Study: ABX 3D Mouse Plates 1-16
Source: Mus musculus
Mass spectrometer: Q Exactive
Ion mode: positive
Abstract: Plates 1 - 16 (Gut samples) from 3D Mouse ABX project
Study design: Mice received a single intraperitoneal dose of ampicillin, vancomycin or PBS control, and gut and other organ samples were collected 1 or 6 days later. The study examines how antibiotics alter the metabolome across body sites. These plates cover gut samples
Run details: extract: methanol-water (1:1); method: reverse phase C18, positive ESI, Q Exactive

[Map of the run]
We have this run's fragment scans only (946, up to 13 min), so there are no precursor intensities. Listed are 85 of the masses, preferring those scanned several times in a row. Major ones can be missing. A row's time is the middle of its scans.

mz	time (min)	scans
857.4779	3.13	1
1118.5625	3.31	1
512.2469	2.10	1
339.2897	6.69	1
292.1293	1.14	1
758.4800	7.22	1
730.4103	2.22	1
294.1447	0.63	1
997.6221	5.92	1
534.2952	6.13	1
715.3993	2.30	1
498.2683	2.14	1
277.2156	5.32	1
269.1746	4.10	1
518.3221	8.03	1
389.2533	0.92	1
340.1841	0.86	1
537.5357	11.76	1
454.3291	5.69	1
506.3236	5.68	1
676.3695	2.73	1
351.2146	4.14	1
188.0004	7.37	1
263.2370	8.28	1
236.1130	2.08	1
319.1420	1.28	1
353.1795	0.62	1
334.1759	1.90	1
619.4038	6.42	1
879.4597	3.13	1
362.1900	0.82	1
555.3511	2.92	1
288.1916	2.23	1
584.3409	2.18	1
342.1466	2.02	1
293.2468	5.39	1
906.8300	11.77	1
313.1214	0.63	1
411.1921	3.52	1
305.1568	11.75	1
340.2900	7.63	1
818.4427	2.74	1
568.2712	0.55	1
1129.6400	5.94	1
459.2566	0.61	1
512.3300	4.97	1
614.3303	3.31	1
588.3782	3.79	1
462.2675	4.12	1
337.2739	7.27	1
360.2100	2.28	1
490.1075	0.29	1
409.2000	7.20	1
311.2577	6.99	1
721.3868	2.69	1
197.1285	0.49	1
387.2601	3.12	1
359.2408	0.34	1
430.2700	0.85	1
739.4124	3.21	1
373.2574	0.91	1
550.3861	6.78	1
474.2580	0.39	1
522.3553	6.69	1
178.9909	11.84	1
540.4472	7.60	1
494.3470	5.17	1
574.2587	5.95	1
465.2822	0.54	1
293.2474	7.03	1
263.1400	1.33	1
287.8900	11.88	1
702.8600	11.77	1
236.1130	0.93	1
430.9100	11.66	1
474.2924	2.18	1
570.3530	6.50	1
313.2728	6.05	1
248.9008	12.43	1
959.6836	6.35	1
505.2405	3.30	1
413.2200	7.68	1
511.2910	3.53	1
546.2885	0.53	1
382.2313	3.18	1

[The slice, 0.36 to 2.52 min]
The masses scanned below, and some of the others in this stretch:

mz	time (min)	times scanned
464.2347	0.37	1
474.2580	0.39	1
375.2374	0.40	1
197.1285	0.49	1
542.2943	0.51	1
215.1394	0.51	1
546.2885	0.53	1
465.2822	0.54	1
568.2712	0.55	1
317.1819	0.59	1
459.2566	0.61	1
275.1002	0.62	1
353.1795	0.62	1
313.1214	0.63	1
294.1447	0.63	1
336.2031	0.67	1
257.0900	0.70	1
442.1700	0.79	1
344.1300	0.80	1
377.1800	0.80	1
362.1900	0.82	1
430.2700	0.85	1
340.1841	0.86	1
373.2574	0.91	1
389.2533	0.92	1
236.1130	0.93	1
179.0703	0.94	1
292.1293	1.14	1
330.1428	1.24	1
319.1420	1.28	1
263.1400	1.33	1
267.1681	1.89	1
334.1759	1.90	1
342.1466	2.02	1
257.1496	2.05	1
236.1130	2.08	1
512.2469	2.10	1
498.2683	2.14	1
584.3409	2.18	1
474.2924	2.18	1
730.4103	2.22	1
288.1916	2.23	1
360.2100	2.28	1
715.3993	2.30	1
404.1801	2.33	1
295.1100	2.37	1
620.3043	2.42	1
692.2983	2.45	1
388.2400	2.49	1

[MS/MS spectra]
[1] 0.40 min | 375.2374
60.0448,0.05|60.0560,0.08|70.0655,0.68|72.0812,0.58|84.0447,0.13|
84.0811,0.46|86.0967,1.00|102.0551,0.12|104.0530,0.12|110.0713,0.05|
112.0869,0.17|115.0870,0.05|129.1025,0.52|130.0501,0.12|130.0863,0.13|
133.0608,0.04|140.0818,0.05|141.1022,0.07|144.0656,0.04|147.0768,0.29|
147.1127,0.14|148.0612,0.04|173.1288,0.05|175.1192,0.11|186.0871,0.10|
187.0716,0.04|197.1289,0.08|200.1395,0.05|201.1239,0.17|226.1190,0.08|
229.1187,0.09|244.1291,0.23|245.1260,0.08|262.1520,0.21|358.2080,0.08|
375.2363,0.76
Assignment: C15H31N6O5+; most likely C15H30N6O5 as [M+H]+. No structure assigned. Estimated probability 0.90. Likely class: Polypeptides.
Fragment ions: 60.0448 C2H6NO+; 70.0655 C4H8N+; 72.0812 C4H10N+; 84.0447 C4H6NO+; 84.0811 C5H10N+; 86.0967 C5H12N+; 102.0551 C4H8NO2+; 110.0713 C5H8N3+; 112.0869 C5H10N3+; 115.0870 C5H11N2O+; 129.1025 C6H13N2O+; 130.0501 C5H8NO3+; 130.0863 C6H12NO2+; 133.0608 C4H9N2O3+; 140.0818 C6H10N3O+; 141.1022 C7H13N2O+; 144.0656 C6H10NO3+; 147.0768 C5H11N2O3+; 147.1127 C6H15N2O2+; 173.1288 C8H17N2O2+; 175.1192 C6H15N4O2+; 186.0871 C7H12N3O3+; 187.0716 C7H11N2O4+; 197.1289 C10H17N2O2+; 200.1395 C9H18N3O2+; 201.1239 C9H17N2O3+; 226.1190 C10H16N3O3+; 229.1187 C10H17N2O4+; 244.1291 C10H18N3O4+; 262.1520 C9H20N5O4+; 358.2080 C15H28N5O5+ (NH3 lost); 375.2363 C15H31N6O5+ (precursor)

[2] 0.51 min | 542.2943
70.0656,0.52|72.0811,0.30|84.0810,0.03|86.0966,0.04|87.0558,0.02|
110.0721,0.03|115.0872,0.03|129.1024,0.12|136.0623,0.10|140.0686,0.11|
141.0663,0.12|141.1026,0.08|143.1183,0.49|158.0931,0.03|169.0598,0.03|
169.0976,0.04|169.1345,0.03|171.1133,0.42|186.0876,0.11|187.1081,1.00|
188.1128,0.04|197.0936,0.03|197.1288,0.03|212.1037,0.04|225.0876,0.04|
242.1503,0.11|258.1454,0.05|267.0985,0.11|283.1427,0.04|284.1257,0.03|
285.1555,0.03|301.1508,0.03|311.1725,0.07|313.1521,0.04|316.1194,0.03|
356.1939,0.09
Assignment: C23H40N7O8+; most likely C23H39N7O8 as [M+H]+. No structure assigned. Estimated probability 0.90. Likely class: Polypeptides.
Fragment ions: 70.0656 C4H8N+; 72.0811 C4H10N+; 129.1024 C6H13N2O+; 136.0623 C5H6N5+; 141.0663 C6H9N2O2+; 141.1026 C7H13N2O+; 143.1183 C7H15N2O+; 171.1133 C8H15N2O2+; 186.0876 C7H12N3O3+; 187.1081 C8H15N2O3+; 225.0876 C10H13N2O4+; 242.1503 C11H20N3O3+; 311.1725 C14H23N4O4+; 313.1521 C13H21N4O5+; 356.1939 C15H26N5O5+

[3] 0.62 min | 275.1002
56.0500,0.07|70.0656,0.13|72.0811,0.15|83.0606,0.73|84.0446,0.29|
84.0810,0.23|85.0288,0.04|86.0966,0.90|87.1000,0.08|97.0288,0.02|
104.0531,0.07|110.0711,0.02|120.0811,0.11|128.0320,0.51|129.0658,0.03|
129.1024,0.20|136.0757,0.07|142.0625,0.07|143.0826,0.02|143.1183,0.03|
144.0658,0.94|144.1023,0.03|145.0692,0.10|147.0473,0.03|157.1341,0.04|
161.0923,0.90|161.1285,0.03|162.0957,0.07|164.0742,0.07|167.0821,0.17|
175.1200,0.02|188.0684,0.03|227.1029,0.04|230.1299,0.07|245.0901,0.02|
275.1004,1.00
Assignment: C12H16N2NaO4+; most likely C12H16N2O4 as [M+Na]+. No structure assigned. Estimated probability 0.98. Likely class: Carboxylic acids and derivatives.
Fragment ions: 56.0500 C3H6N+; 70.0656 C4H8N+; 72.0811 C4H10N+; 83.0606 C4H7N2+; 84.0446 C4H6NO+; 84.0810 C5H10N+; 86.0966 C5H12N+; 120.0811 C8H10N+; 128.0320 C3H7NNaO3+; 129.1024 C6H13N2O+; 136.0757 C8H10NO+; 142.0625 C8H9NNa+; 144.0658 C6H10NO3+; 161.0923 C6H13N2O3+; 167.0821 C8H11N2O2+; 227.1029 C10H15N2O4+ (C2HNa lost); 275.1004 C12H16N2NaO4+ (precursor)
Ranked candidates for C12H16N2O4 [M+Na]+: H-Phe-Ser-OH, NC(Cc1ccccc1)C(=O)NC(CO)C(=O)O, p=17%; Ser-phe, NC(CO)C(=O)NC(Cc1ccccc1)C(=O)O, p=5%; something else, p=78%

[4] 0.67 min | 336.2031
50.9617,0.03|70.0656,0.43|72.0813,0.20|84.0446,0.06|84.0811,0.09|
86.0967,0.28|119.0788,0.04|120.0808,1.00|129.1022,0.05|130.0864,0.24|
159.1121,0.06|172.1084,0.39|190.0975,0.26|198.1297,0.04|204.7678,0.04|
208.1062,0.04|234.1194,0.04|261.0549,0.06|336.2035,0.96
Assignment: C16H26N5O3+; most likely C16H25N5O3 as [M+H]+. No structure assigned. Estimated probability 0.98. Likely class: Carboxylic acids and derivatives.
Fragment ions: 70.0656 C4H8N+; 72.0813 C4H10N+; 84.0446 C4H6NO+; 84.0811 C5H10N+; 86.0967 C5H12N+; 120.0808 C8H10N+; 129.1022 C6H13N2O+; 130.0864 C6H12NO2+; 172.1084 C7H14N3O2+; 190.0975 C10H12N3O+; 336.2035 C16H26N5O3+ (precursor)
Ranked candidates for C16H25N5O3 [M+H]+: COC(=O)C(CCCNC(=N)N)NC(=O)C(N)Cc1ccccc1 (in silico), p=12%; N=C(N)NCCCCC(NC(=O)C(N)Cc1ccccc1)C(=O)O (in silico), p=6%; something else, p=82%

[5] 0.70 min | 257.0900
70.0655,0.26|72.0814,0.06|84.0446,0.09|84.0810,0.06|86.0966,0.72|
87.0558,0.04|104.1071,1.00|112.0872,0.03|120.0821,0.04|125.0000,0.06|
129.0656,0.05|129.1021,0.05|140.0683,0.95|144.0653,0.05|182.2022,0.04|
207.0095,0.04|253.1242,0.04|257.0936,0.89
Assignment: Small ions: 104.1071 C5H14NO+, 86.0966 C5H12N+, 84.0810 C5H10N+, 84.0446 C4H6NO+, 72.0814 C4H10N+, 70.0655 C4H8N+. Often a marker: 104.1071 (choline), 86.0966 (leucine or isoleucine immonium), 70.0655 (proline immonium); isomers are possible. Candidate ion formulas, none certain: C12H14N2NaO3+, score 0.09.

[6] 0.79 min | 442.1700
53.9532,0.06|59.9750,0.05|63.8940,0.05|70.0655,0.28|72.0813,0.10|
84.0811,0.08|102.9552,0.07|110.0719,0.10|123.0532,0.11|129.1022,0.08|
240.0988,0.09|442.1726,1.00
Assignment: Small ions: 129.1022 C6H13N2O+, 84.0811 C5H10N+, 72.0813 C4H10N+, 70.0655 C4H8N+. Often a marker: 84.0811 (lysine or pipecolate immonium), 70.0655 (proline immonium); isomers are possible.

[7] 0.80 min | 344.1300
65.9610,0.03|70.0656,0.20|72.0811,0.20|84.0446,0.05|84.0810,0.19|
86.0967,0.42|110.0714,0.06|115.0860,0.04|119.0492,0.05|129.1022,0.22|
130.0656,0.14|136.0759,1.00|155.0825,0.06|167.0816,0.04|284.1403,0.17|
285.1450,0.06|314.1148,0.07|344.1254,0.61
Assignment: Small ions: 136.0759 C8H10NO+, 130.0656 C9H8N+, 129.1022 C6H13N2O+, 110.0714 C5H8N3+, 86.0967 C5H12N+, 84.0810 C5H10N+, 84.0446 C4H6NO+, 72.0811 C4H10N+, 70.0656 C4H8N+. Often a marker: 136.0759 (tyrosine immonium), 86.0967 (leucine or isoleucine immonium), 84.0810 (lysine or pipecolate immonium); isomers are possible. Candidate ion formulas, none certain: C11H26N3O5S2+, score 0.10.

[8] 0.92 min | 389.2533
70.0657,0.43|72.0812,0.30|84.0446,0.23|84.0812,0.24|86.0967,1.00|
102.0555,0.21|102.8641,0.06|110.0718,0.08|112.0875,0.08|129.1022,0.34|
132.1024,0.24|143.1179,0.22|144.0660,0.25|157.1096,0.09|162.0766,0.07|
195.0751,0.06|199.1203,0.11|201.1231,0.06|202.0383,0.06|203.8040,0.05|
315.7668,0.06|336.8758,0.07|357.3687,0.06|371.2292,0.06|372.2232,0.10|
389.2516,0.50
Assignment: Candidate ion formulas, none certain: C21H33N4O3+, score 0.51. If right, neutral C21H32N4O3, [M+H]+. Under C21H33N4O3+: fragments: 201.1231 C9H17N2O3+, 144.0660 C6H10NO3+, 143.1179 C7H15N2O+, 132.1024 C6H14NO2+, 129.1022 C6H13N2O+, 112.0875 C5H10N3+, 110.0718 C5H8N3+, 102.0555 C4H8NO2+, 86.0967 C5H12N+, 84.0812 C5H10N+, 84.0446 C4H6NO+, 72.0812 C4H10N+, 70.0657 C4H8N+.

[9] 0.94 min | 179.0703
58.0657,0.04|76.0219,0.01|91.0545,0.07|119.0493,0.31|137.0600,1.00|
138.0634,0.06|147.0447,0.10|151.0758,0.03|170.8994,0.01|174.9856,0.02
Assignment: Composition C10H11O3+; not identified further. Estimated probability 1.00.
Fragment ions: 91.0545 C7H7+ (C3H4O3 lost); 119.0493 C8H7O+ (C2H4O2 lost); 137.0600 C8H9O2+ (C2H2O lost); 147.0447 C9H7O2+ (CH4O lost)

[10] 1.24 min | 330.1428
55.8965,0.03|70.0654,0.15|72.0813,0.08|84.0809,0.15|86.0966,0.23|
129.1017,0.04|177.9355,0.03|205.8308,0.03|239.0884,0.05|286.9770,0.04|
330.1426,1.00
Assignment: C15H21N3NaO4+; most likely C15H21N3O4 as [M+Na]+. No structure assigned. Another ion of the same compound would help confirm this. Estimated probability 0.91.
Fragment ions: 70.0654 C4H8N+; 72.0813 C4H10N+; 84.0809 C5H10N+; 86.0966 C5H12N+; 129.1017 C6H13N2O+; 330.1426 C15H21N3NaO4+ (precursor)

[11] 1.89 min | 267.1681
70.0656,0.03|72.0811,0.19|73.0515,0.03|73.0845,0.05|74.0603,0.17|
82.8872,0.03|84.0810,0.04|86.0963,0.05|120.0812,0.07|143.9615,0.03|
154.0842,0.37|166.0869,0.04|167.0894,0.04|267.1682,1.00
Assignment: C12H24N2NaO3+; most likely C12H24N2O3 as [M+Na]+. No structure assigned. Estimated probability 0.97. Likely class: Carboxylic acids and derivatives.
Fragment ions: 70.0656 C4H8N+; 72.0811 C4H10N+; 74.0603 C3H8NO+; 84.0810 C5H10N+; 86.0963 C5H12N+; 120.0812 C8H10N+; 154.0842 C6H13NNaO2+; 166.0869 C9H12NO2+; 267.1682 C12H24N2NaO3+ (precursor)
Ranked candidates for C12H24N2O3 [M+Na]+: Leucylleucine, CC(C)CC(N)C(=O)NC(CC(C)C)C(=O)O, p=21%; Isoleucylisoleucine, CCC(C)C(N)C(=O)NC(C(=O)O)C(C)CC, p=9%; H-Ile-Leu-OH, CCC(C)C(N)C(=O)NC(CC(C)C)C(=O)O, p=7%; H-Leu-Ile-OH, CCC(C)C(NC(=O)C(N)CC(C)C)C(=O)O, p=5%; something else, p=58%

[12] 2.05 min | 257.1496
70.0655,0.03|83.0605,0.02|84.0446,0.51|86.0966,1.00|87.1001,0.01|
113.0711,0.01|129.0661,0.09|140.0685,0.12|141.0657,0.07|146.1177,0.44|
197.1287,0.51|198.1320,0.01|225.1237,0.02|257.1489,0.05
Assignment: C12H21N2O4+; most likely C12H20N2O4 as [M+H]+. No structure assigned. Estimated probability 0.71. Likely class: Carboxylic acids and derivatives.
Fragment ions: 84.0446 C4H6NO+; 86.0966 C5H12N+; 129.0661 C5H9N2O2+; 141.0657 C6H9N2O2+; 146.1177 C7H16NO2+; 197.1287 C10H17N2O2+ (C2H4O2 lost); 257.1489 C12H21N2O4+ (precursor)
Ranked candidates for C12H20N2O4 [M+H]+: Pyroglutamylleucine methyl ester, COC(=O)C(CC(C)C)NC(=O)C1CCC(=O)N1, p=18%; something else, p=82%

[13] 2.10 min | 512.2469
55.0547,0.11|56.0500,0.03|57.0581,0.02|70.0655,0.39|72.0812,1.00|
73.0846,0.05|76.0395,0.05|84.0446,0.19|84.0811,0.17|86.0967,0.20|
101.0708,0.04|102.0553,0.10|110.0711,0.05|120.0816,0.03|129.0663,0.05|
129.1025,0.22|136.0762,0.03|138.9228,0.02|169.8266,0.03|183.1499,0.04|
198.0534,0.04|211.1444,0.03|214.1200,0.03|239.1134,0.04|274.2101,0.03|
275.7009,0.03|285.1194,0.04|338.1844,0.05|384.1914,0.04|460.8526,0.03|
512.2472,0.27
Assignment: C24H35N5NaO6+; most likely C24H35N5O6 as [M+Na]+. No structure assigned. Estimated probability 0.92. Likely class: Polypeptides. Another ion of the same compound would help confirm this.
Fragment ions: 55.0547 C4H7+; 70.0655 C4H8N+; 72.0812 C4H10N+; 76.0395 C2H6NO2+; 84.0446 C4H6NO+; 84.0811 C5H10N+; 86.0967 C5H12N+; 102.0553 C4H8NO2+; 110.0711 C5H8N3+; 129.0663 C5H9N2O2+; 129.1025 C6H13N2O+; 183.1499 C10H19N2O+; 239.1134 C10H15N4O3+; 338.1844 C18H25N3NaO2+; 512.2472 C24H35N5NaO6+ (precursor)

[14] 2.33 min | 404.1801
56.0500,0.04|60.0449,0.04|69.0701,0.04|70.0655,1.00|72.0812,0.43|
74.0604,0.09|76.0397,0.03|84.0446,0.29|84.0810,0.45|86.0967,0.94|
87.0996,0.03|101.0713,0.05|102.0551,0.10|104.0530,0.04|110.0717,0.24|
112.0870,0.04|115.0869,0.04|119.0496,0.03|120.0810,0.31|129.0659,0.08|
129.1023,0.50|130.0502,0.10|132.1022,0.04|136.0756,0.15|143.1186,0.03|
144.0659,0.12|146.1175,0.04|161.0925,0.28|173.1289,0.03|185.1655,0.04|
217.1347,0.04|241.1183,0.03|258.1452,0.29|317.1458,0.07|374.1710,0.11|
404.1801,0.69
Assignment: Mass differences fit CH2O to 374.1710. Small ions: 161.0925 C6H13N2O3+, 144.0659 C6H10NO3+, 130.0502 C5H8NO3+, 129.1023 C6H13N2O+, 129.0659 C5H9N2O2+, 120.0810 C8H10N+, 110.0717 C5H8N3+, 102.0551 C4H8NO2+, 86.0967 C5H12N+, 84.0810 C5H10N+, 84.0446 C4H6NO+, 74.0604 C3H8NO+, 72.0812 C4H10N+, 70.0655 C4H8N+. Often a marker: 120.0810 (phenylalanine immonium), 110.0717 (histidine immonium), 86.0967 (leucine or isoleucine immonium); isomers are possible.

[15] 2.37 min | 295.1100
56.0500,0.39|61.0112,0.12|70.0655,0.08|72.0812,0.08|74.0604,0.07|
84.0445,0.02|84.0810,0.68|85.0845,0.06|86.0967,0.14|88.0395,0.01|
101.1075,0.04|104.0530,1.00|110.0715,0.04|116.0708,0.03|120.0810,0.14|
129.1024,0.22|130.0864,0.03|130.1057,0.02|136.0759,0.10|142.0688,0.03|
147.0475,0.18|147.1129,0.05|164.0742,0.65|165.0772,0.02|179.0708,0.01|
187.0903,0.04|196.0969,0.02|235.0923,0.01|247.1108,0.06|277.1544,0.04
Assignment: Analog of H-Met-Phe-OH (CSCCC(N)C(=O)NC(Cc1ccccc1)C(=O)O); mass difference -2.0157, -H2. Ion C14H19N2O3S+, neutral C14H18N2O3S. Treat the relationship as a lead only.
Fragment ions: 56.0500 C3H6N+; 61.0112 C2H5S+; 70.0655 C4H8N+; 72.0812 C4H10N+; 74.0604 C3H8NO+; 84.0445 C4H6NO+; 84.0810 C5H10N+; 86.0967 C5H12N+; 104.0530 C4H10NS+; 116.0708 C5H10NO2+; 120.0810 C8H10N+; 164.0742 C6H14NO2S+

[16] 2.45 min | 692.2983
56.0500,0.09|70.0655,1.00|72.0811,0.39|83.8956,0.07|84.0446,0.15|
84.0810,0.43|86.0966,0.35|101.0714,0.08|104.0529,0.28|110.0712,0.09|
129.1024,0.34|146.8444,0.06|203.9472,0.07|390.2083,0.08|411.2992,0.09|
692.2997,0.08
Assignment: Small ions: 129.1024 C6H13N2O+, 110.0712 C5H8N3+, 101.0714 C4H9N2O+, 86.0966 C5H12N+, 84.0810 C5H10N+, 84.0446 C4H6NO+, 72.0811 C4H10N+, 70.0655 C4H8N+, 56.0500 C3H6N+. Often a marker: 86.0966 (leucine or isoleucine immonium), 84.0810 (lysine or pipecolate immonium), 70.0655 (proline immonium); isomers are possible.

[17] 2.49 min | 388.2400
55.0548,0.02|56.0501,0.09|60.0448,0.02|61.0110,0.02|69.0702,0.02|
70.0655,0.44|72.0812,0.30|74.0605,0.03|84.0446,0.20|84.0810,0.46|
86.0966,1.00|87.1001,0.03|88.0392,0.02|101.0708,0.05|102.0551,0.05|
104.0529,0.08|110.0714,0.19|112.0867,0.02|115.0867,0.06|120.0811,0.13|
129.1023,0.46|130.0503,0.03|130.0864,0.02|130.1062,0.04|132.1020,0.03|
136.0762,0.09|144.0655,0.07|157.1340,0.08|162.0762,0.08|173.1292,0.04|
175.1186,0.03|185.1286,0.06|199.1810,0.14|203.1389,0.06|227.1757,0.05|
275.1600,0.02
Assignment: Small ions: 157.1340 C8H17N2O+, 144.0655 C6H10NO3+, 136.0762 C8H10NO+, 129.1023 C6H13N2O+, 120.0811 C8H10N+, 115.0867 C5H11N2O+, 110.0714 C5H8N3+, 86.0966 C5H12N+, 84.0810 C5H10N+, 84.0446 C4H6NO+, 72.0812 C4H10N+, 70.0655 C4H8N+, 56.0501 C3H6N+. Often a marker: 110.0714 (histidine immonium), 86.0966 (leucine or isoleucine immonium), 84.0810 (lysine or pipecolate immonium); isomers are possible.

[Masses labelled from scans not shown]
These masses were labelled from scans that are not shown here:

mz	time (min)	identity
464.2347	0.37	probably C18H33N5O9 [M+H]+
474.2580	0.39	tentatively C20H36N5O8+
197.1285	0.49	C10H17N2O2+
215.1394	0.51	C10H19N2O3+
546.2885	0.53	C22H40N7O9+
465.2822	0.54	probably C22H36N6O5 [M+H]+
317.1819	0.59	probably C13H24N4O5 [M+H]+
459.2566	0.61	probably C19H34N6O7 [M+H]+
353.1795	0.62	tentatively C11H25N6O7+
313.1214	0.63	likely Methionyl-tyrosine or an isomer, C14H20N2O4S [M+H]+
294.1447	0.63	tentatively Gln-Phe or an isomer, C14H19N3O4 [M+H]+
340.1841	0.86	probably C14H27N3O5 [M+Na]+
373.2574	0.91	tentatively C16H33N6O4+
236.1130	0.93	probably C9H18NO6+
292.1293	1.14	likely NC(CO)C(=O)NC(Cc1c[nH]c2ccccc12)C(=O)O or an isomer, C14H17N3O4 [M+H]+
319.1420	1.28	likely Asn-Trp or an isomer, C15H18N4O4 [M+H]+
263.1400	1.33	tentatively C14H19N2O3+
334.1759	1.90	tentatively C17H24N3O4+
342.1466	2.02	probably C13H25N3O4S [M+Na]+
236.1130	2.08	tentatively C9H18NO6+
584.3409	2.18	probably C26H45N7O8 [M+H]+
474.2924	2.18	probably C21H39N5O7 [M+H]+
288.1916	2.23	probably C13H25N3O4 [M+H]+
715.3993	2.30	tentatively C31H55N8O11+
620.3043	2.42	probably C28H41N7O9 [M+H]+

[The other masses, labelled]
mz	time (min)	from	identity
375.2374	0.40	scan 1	probably C15H30N6O5 [M+H]+
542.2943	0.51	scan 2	probably C23H39N7O8 [M+H]+
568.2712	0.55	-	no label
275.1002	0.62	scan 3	probably C12H16N2O4 [M+Na]+
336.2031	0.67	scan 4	probably C16H25N5O3 [M+H]+
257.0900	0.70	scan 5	no label
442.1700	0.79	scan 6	no label
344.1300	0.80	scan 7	no label
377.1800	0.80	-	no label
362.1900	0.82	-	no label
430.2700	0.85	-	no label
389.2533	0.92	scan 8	no label
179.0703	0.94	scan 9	C10H11O3+
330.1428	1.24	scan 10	probably C15H21N3O4 [M+Na]+
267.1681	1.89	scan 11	probably C12H24N2O3 [M+Na]+
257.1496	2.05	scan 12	probably C12H20N2O4 [M+H]+
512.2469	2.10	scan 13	probably C24H35N5O6 [M+Na]+
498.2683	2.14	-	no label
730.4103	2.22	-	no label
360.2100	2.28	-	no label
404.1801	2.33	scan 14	no label
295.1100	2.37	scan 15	C14H19N2O3S+
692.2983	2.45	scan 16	no label
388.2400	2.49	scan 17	no label